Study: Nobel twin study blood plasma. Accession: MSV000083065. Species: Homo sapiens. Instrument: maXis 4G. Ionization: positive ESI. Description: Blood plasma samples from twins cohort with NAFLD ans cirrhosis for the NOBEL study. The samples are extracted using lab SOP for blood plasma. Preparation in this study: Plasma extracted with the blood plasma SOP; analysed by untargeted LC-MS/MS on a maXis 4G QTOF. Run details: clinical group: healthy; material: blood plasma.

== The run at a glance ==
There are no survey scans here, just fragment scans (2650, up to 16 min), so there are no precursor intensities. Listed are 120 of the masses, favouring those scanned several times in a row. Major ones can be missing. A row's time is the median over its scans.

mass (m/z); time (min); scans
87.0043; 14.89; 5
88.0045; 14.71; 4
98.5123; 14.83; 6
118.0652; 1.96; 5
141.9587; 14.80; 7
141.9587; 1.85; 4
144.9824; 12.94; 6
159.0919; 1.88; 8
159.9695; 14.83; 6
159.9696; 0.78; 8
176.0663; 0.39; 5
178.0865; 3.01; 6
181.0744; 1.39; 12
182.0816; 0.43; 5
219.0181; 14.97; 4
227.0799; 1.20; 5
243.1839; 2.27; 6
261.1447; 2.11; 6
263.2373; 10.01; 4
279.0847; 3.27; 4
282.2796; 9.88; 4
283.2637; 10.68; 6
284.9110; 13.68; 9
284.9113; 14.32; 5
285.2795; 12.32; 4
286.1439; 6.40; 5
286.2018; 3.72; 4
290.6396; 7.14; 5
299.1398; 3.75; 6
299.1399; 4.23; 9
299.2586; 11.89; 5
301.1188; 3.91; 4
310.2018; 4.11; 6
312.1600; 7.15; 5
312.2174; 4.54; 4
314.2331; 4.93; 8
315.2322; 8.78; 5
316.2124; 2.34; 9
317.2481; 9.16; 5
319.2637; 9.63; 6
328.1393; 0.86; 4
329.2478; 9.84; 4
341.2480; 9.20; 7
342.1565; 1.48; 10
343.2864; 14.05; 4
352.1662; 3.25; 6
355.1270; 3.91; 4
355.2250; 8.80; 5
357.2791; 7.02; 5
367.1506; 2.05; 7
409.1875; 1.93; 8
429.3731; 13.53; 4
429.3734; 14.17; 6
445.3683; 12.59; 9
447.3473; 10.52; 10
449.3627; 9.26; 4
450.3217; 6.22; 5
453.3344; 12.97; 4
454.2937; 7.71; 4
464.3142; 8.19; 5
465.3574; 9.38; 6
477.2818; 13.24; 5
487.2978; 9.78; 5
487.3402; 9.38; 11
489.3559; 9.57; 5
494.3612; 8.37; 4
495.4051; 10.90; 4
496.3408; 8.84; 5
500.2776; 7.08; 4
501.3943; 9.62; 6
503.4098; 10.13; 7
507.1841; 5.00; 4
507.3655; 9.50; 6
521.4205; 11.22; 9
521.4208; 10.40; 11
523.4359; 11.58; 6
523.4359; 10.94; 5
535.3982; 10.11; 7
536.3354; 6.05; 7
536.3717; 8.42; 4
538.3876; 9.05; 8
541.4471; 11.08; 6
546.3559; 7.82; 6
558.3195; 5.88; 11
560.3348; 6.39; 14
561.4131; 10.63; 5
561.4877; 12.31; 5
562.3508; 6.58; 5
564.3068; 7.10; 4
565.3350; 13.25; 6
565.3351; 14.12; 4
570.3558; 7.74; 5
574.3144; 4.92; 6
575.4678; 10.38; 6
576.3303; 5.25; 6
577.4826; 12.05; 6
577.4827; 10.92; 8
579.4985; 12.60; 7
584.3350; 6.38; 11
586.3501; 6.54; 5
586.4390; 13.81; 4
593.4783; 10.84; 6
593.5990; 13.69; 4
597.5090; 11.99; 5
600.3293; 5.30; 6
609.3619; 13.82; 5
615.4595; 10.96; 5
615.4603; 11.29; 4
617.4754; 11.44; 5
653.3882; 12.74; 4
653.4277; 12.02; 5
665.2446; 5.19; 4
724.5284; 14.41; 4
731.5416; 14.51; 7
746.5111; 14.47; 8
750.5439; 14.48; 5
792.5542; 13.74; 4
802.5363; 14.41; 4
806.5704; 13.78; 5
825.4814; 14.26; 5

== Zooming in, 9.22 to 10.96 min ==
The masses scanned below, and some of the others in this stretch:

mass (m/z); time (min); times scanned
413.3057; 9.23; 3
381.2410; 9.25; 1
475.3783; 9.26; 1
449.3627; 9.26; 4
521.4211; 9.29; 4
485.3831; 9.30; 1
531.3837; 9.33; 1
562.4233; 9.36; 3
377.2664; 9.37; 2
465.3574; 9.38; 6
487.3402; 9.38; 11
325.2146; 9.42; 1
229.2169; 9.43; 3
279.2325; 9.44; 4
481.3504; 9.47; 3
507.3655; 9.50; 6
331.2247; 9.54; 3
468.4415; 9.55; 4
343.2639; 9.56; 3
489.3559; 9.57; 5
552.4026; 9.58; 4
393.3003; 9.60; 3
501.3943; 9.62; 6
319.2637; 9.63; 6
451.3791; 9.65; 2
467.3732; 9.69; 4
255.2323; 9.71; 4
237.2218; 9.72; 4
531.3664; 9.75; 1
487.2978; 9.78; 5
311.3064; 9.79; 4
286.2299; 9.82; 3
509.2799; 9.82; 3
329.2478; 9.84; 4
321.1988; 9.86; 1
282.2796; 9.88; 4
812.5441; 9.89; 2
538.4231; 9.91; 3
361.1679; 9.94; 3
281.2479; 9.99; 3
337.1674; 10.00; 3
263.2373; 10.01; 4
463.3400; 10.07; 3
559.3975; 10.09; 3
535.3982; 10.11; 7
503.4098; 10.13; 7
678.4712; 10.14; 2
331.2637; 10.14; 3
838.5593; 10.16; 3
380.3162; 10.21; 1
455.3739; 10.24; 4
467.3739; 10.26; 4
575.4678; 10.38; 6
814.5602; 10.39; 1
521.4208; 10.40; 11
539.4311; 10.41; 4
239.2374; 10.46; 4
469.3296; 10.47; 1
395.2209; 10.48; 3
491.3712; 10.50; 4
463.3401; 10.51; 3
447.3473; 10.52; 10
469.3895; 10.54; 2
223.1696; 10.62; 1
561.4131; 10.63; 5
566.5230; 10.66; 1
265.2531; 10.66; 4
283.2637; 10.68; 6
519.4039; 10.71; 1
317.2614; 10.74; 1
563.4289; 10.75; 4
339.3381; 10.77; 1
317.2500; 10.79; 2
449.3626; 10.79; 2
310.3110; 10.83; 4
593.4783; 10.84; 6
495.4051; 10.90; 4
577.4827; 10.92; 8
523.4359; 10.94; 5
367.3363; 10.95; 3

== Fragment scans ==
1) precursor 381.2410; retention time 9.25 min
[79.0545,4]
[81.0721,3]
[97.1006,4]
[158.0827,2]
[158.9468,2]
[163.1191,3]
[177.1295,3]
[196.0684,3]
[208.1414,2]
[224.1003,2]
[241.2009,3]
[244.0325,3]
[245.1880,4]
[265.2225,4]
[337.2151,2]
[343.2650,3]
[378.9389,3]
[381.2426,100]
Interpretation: Tentative composition C23H34NaO3+. A better scan would help confirm this.

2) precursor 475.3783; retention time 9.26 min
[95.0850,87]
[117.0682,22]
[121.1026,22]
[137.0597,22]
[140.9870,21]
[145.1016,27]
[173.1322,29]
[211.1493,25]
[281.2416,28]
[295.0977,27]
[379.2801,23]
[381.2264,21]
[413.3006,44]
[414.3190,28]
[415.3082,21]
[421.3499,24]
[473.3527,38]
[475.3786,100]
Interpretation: Tentative composition C30H51O4+.

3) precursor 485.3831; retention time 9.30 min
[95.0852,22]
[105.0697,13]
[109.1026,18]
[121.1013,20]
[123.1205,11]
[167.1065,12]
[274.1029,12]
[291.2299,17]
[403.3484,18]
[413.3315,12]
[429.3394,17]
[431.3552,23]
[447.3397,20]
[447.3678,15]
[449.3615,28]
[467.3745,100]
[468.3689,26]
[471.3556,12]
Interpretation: Tentative composition C28H53O6+. A better scan would help confirm this.
Fragment ions:
467.3745 C28H51O5+ loss of H2O
449.3615 C28H49O4+ loss of 2 H2O
447.3678 C25H51O6+ loss of C3H2
167.1065 C10H15O2+
121.1013 C9H13+
105.0697 C8H9+
95.0852 C7H11+

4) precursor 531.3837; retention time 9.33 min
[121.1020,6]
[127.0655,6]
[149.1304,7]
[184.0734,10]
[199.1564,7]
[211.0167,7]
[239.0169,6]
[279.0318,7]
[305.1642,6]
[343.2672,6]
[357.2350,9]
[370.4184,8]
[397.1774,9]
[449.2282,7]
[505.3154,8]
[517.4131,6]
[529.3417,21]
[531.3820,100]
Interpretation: No confident match or formula.

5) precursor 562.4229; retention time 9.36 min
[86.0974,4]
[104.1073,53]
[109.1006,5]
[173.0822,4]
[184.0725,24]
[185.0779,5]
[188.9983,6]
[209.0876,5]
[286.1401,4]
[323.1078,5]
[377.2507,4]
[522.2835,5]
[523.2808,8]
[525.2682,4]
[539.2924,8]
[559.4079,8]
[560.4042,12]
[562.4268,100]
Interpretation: Probably LPC O-22:2, C30H60NO6P, as [M+H]+.

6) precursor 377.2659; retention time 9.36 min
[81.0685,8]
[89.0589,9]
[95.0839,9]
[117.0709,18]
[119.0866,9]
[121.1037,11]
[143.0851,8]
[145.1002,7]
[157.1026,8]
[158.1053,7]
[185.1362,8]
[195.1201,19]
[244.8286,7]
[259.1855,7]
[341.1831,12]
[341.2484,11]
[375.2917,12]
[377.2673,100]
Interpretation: Tentative composition C21H38NaO4+. Another ion of the same compound would help confirm this.

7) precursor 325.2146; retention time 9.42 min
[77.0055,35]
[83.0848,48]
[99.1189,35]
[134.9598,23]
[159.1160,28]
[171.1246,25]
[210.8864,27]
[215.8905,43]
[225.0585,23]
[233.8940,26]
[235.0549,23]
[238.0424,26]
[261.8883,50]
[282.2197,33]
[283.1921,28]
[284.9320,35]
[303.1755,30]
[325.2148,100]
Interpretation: The ion is C20H30NaO2+. Another ion of the same compound would help confirm this. Some main peaks are unassigned, so the spectrum may be mixed.

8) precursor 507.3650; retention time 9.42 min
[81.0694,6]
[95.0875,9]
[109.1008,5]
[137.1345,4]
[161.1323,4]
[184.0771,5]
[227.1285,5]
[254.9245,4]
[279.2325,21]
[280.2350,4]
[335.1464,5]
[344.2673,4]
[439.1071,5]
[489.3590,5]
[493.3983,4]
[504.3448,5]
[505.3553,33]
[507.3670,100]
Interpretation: Tentative composition C28H52NaO6+. A better scan would help confirm this.

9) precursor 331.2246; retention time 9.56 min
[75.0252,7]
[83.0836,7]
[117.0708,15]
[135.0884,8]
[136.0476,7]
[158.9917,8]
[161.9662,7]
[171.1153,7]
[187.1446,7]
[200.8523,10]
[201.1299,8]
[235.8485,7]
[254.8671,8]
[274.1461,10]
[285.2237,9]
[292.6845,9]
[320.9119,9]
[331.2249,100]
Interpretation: The ion is C19H32NaO3+. Another ion of the same compound would help confirm this.

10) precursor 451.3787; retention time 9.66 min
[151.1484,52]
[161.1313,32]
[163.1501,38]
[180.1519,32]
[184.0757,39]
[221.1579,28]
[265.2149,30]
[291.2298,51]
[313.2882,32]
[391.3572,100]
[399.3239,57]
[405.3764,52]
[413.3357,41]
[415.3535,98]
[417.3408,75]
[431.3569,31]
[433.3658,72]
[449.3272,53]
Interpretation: Mass differences fit C2H4O2 to 391.3572. Fragments with one fitting formula: 151.1484 C11H19+.

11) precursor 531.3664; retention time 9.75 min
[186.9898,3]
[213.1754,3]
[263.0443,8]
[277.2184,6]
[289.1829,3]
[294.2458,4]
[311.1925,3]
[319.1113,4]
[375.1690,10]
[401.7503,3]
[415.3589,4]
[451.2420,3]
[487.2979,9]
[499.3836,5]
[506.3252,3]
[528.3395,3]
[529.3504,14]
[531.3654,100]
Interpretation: Tentative composition C30H52NaO6+. A better scan would help confirm this.

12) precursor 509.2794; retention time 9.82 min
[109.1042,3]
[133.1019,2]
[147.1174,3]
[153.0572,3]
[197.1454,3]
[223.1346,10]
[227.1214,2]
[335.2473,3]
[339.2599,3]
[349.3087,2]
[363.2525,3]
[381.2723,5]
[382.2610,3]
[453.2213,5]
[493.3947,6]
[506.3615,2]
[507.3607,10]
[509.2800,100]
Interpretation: Tentative composition C29H43NaO4P+. Another ion of the same compound would help confirm this.

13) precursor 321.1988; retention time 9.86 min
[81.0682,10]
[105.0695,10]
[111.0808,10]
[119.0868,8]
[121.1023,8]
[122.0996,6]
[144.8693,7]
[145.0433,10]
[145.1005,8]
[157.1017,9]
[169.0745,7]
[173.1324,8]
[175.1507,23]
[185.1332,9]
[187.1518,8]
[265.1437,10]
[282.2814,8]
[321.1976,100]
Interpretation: Fragments with one fitting formula: 173.1324 C13H17+, 157.1017 C12H13+, 111.0808 C7H11O+, 105.0695 C8H9+.

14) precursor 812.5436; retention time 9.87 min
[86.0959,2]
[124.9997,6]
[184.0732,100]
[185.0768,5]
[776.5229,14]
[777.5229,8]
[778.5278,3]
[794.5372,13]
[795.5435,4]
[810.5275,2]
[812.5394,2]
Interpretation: A weak lead: PC 36:5;O2, C44H78NO10P, [M+H]+.
Fragment ions:
812.5394 C44H79NO10P+ precursor
776.5229 C44H75NO8P+ loss of 2 H2O
184.0732 C5H15NO4P+
124.9997 C2H6O4P+

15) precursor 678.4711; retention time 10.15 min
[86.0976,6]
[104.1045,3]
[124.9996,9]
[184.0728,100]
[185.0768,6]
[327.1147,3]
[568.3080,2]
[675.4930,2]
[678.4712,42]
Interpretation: The ion is C35H69NO9P+.
Fragment ions:
678.4712 C35H69NO9P+ precursor
184.0728 C5H15NO4P+
124.9996 C2H6O4P+

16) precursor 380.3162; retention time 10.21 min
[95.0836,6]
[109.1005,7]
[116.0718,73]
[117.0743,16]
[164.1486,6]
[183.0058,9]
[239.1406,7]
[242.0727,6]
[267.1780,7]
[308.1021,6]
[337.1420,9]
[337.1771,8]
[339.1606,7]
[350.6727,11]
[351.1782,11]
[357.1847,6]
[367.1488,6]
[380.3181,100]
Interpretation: Tentative composition C23H42NO3+.

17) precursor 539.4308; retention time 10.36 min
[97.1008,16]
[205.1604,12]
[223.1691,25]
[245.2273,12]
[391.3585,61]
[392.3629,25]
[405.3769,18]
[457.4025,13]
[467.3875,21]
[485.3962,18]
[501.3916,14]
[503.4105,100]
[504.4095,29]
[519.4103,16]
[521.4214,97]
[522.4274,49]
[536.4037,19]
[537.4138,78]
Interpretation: Tentative composition C32H59O6+.
Fragment ions:
522.4274 C32H58O5+•
521.4214 C32H57O5+ loss of H2O
503.4105 C32H55O4+ loss of 2 H2O
467.3875 C32H51O2+
391.3585 C26H47O2+
245.2273 C18H29+
223.1691 C14H23O2+
97.1008 C7H13+

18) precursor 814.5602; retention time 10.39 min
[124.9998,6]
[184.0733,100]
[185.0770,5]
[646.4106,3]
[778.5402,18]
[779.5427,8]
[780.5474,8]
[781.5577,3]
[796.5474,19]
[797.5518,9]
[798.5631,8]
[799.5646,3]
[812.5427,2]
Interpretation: Tentative composition C44H81NO10P+. Class: Glycerophospholipids.
Fragment ions:
796.5474 C44H79NO9P+ loss of H2O
778.5402 C44H77NO8P+ loss of 2 H2O
184.0733 C5H15NO4P+
124.9998 C2H6O4P+

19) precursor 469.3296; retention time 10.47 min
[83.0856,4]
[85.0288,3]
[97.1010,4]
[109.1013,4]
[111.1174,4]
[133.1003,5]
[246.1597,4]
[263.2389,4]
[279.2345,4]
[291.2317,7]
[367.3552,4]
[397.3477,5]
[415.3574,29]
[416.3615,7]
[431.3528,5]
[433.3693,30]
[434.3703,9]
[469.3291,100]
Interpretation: Tentative composition C28H46NaO4+. Another ion of the same compound would help confirm this.

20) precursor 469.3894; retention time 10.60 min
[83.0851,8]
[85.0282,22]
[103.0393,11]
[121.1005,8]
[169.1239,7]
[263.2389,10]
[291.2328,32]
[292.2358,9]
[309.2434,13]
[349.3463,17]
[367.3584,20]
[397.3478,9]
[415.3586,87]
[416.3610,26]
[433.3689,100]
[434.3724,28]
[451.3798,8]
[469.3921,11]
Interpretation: Tentative composition C28H53O5+.
Fragment ions:
469.3921 C28H53O5+ precursor
451.3798 C28H51O4+ loss of H2O
433.3689 C28H49O3+ loss of 2 H2O
415.3586 C28H47O2+ loss of 3 H2O
397.3478 C28H45O+
367.3584 C24H47O2+
349.3463 C24H45O+
309.2434 C19H33O3+
121.1005 C9H13+
103.0393 C4H7O3+
85.0282 C4H5O2+
83.0851 C6H11+

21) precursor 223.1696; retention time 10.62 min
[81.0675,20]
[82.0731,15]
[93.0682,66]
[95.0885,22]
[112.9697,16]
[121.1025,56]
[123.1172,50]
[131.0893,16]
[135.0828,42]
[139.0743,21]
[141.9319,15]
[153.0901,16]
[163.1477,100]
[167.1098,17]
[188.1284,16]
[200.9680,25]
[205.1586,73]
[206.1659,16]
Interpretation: Mass differences fit H2O to 205.1586, C2H4O2 to 163.1477. Fragments with one fitting formula: 163.1477 C12H19+, 123.1172 C9H15+.

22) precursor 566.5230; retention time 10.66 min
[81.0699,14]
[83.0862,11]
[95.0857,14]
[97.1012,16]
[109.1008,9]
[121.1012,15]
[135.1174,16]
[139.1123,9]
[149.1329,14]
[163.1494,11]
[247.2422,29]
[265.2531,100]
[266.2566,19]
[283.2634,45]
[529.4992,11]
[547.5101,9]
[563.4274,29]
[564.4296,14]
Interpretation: Tentative composition C36H69O4+. What was isolated is the M+1 isotope of that ion.

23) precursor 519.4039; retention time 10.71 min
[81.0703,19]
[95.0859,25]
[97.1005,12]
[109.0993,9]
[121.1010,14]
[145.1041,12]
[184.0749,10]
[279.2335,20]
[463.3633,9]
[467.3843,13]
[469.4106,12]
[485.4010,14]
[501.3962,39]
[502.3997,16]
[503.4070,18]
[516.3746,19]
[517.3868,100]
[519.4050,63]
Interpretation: Tentative composition C32H55O5+. A better scan would help confirm this.

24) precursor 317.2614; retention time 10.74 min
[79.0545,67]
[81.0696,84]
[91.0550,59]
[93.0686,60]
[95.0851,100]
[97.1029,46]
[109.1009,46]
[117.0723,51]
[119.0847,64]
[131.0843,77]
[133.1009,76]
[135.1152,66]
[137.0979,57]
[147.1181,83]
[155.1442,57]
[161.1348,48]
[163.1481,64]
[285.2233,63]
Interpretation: Fragments with one fitting formula: 109.1009 C8H13+, 95.0851 C7H11+, 81.0696 C6H9+, 79.0545 C6H7+.

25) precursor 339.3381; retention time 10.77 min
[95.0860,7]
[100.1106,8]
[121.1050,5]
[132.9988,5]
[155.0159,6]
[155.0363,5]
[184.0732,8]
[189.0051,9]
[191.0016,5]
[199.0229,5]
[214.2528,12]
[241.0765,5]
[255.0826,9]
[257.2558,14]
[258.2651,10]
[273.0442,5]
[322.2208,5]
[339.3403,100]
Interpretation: Fragments with one fitting formula: 95.0860 C7H11+.

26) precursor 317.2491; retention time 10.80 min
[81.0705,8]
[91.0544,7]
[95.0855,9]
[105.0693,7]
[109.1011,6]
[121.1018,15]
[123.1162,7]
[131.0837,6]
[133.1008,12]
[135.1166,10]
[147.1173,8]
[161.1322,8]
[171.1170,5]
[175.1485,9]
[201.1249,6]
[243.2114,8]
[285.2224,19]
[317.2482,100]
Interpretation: The ion is C21H33O2+.
Fragment ions:
317.2482 C21H33O2+ precursor
285.2224 C20H29O+ loss of CH4O
243.2114 C18H27+ loss of C3H6O2
175.1485 C13H19+
171.1170 C13H15+
161.1322 C12H17+
147.1173 C11H15+
135.1166 C10H15+
133.1008 C10H13+
123.1162 C9H15+
121.1018 C9H13+
109.1011 C8H13+
105.0693 C8H9+
95.0855 C7H11+
91.0544 C7H7+
81.0705 C6H9+

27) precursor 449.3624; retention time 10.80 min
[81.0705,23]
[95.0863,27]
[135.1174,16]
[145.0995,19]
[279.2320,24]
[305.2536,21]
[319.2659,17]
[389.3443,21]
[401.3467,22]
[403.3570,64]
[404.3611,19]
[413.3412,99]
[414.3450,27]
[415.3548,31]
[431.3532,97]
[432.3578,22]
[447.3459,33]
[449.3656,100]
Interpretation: The ion is C28H49O4+.
Fragment ions:
449.3656 C28H49O4+ precursor
431.3532 C28H47O3+ loss of H2O
413.3412 C28H45O2+ loss of 2 H2O
403.3570 C27H47O2+ loss of CH2O2
279.2320 C18H31O2+
135.1174 C10H15+
95.0863 C7H11+
81.0705 C6H9+
Structure candidates for C28H48O4 [M+H]+, most likely first:
Typhasterol, CC(C)C(C)C(O)C(O)C(C)C1CCC2C3CC(=O)C4CC(O)CCC4(C)C3CCC12C: 0.25
C=C(CCC(C)C1CCC2C3CC(O)C4(O)CC(O)CCC4(CO)C3CCC12C)C(C)C: 0.09
ergost-7-ene-3beta, 5alpha, 6beta, 9alpha-tetrol, CC(C)C(C)CCC(C)C1CCC2C3=CC(O)C4(O)CC(O)CCC4(C)C3(O)CCC21C: 0.07
other: 0.59

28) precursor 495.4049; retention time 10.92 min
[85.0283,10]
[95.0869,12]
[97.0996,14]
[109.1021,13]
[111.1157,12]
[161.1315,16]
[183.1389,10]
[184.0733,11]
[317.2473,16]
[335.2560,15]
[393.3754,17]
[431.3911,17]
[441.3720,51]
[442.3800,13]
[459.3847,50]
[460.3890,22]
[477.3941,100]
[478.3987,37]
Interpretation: The ion is C30H55O5+.
Fragment ions:
477.3941 C30H53O4+ loss of H2O
459.3847 C30H51O3+ loss of 2 H2O
442.3800 C30H50O2+•
441.3720 C30H49O2+ loss of 3 H2O
183.1389 C11H19O2+
109.1021 C8H13+
85.0283 C4H5O2+

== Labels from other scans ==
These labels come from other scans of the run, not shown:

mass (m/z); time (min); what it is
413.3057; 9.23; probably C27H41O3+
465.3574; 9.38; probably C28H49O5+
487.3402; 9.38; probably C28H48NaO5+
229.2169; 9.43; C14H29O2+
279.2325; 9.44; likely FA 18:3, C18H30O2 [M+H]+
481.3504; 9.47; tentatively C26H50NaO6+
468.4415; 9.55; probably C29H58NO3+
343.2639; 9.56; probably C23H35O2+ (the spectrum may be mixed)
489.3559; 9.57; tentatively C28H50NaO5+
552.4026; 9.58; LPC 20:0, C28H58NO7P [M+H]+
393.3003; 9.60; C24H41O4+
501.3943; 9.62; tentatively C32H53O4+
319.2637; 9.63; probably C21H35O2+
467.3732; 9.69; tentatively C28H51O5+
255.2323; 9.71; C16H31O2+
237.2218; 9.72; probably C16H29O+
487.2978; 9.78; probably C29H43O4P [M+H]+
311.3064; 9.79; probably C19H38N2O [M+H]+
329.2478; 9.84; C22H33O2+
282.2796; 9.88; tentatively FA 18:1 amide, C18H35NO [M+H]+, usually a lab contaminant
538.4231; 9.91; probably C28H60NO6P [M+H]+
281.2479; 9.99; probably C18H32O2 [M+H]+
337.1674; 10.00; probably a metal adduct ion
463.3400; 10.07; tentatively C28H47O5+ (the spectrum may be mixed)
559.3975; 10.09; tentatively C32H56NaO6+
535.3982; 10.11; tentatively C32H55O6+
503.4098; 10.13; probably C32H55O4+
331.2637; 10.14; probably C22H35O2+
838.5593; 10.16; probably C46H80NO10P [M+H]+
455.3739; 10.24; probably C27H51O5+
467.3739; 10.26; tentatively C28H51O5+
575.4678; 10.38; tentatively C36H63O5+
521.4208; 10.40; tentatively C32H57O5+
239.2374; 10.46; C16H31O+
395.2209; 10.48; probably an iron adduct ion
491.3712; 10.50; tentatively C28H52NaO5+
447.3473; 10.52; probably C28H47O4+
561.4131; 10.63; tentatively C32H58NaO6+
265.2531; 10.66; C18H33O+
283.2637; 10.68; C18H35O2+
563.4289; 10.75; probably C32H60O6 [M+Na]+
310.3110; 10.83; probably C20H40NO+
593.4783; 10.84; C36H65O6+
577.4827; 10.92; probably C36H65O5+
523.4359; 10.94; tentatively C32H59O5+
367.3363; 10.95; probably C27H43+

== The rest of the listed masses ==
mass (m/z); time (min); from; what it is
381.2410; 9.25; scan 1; tentatively C23H34NaO3+
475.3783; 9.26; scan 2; tentatively C30H51O4+
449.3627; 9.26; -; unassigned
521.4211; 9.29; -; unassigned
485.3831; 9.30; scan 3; tentatively C28H53O6+
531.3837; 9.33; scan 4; unassigned
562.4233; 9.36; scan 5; likely LPC O-22:2, C30H60NO6P [M+H]+
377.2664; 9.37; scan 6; tentatively C21H38NaO4+
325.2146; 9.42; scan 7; probably C20H30NaO2+ (the spectrum may be mixed)
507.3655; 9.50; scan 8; tentatively C28H52NaO6+
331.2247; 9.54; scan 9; probably C19H32NaO3+
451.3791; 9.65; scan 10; unassigned
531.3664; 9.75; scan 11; tentatively C30H52NaO6+
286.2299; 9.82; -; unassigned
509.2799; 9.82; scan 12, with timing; probably [M+Na]+ of the molecule that gives 487.2978 (C29H43O4P)
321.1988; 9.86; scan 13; unassigned
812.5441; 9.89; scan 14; tentatively PC 36:5;O2, C44H78NO10P [M+H]+
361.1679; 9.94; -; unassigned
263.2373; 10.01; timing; probably [M+H-H2O]+ of the molecule that gives 281.2479 (C18H32O2)
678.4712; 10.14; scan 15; C35H69NO9P+
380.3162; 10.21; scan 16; tentatively C23H42NO3+
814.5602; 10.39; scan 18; tentatively C44H81NO10P+
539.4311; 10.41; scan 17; tentatively C32H59O6+
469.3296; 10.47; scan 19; tentatively C28H46NaO4+
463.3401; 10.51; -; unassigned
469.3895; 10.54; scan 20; tentatively C28H53O5+
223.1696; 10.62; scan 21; unassigned
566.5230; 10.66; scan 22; perhaps an isotope peak of C36H69O4+
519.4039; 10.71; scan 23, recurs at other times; tentatively C32H55O5+ (perhaps background, or a peak's tail)
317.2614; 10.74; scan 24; unassigned
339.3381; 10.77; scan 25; unassigned
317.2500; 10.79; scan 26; C21H33O2+
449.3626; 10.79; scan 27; C28H49O4+
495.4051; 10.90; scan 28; C30H55O5+

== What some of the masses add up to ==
- At 9.78 min, 2 masses probably come from one molecule, C29H43O4P: 487.2978 [M+H]+ and 509.2799 [M+Na]+.
- At 9.99 min, 2 masses probably come from one molecule, C18H32O2: 281.2479 [M+H]+ and 263.2373 [M+H-H2O]+.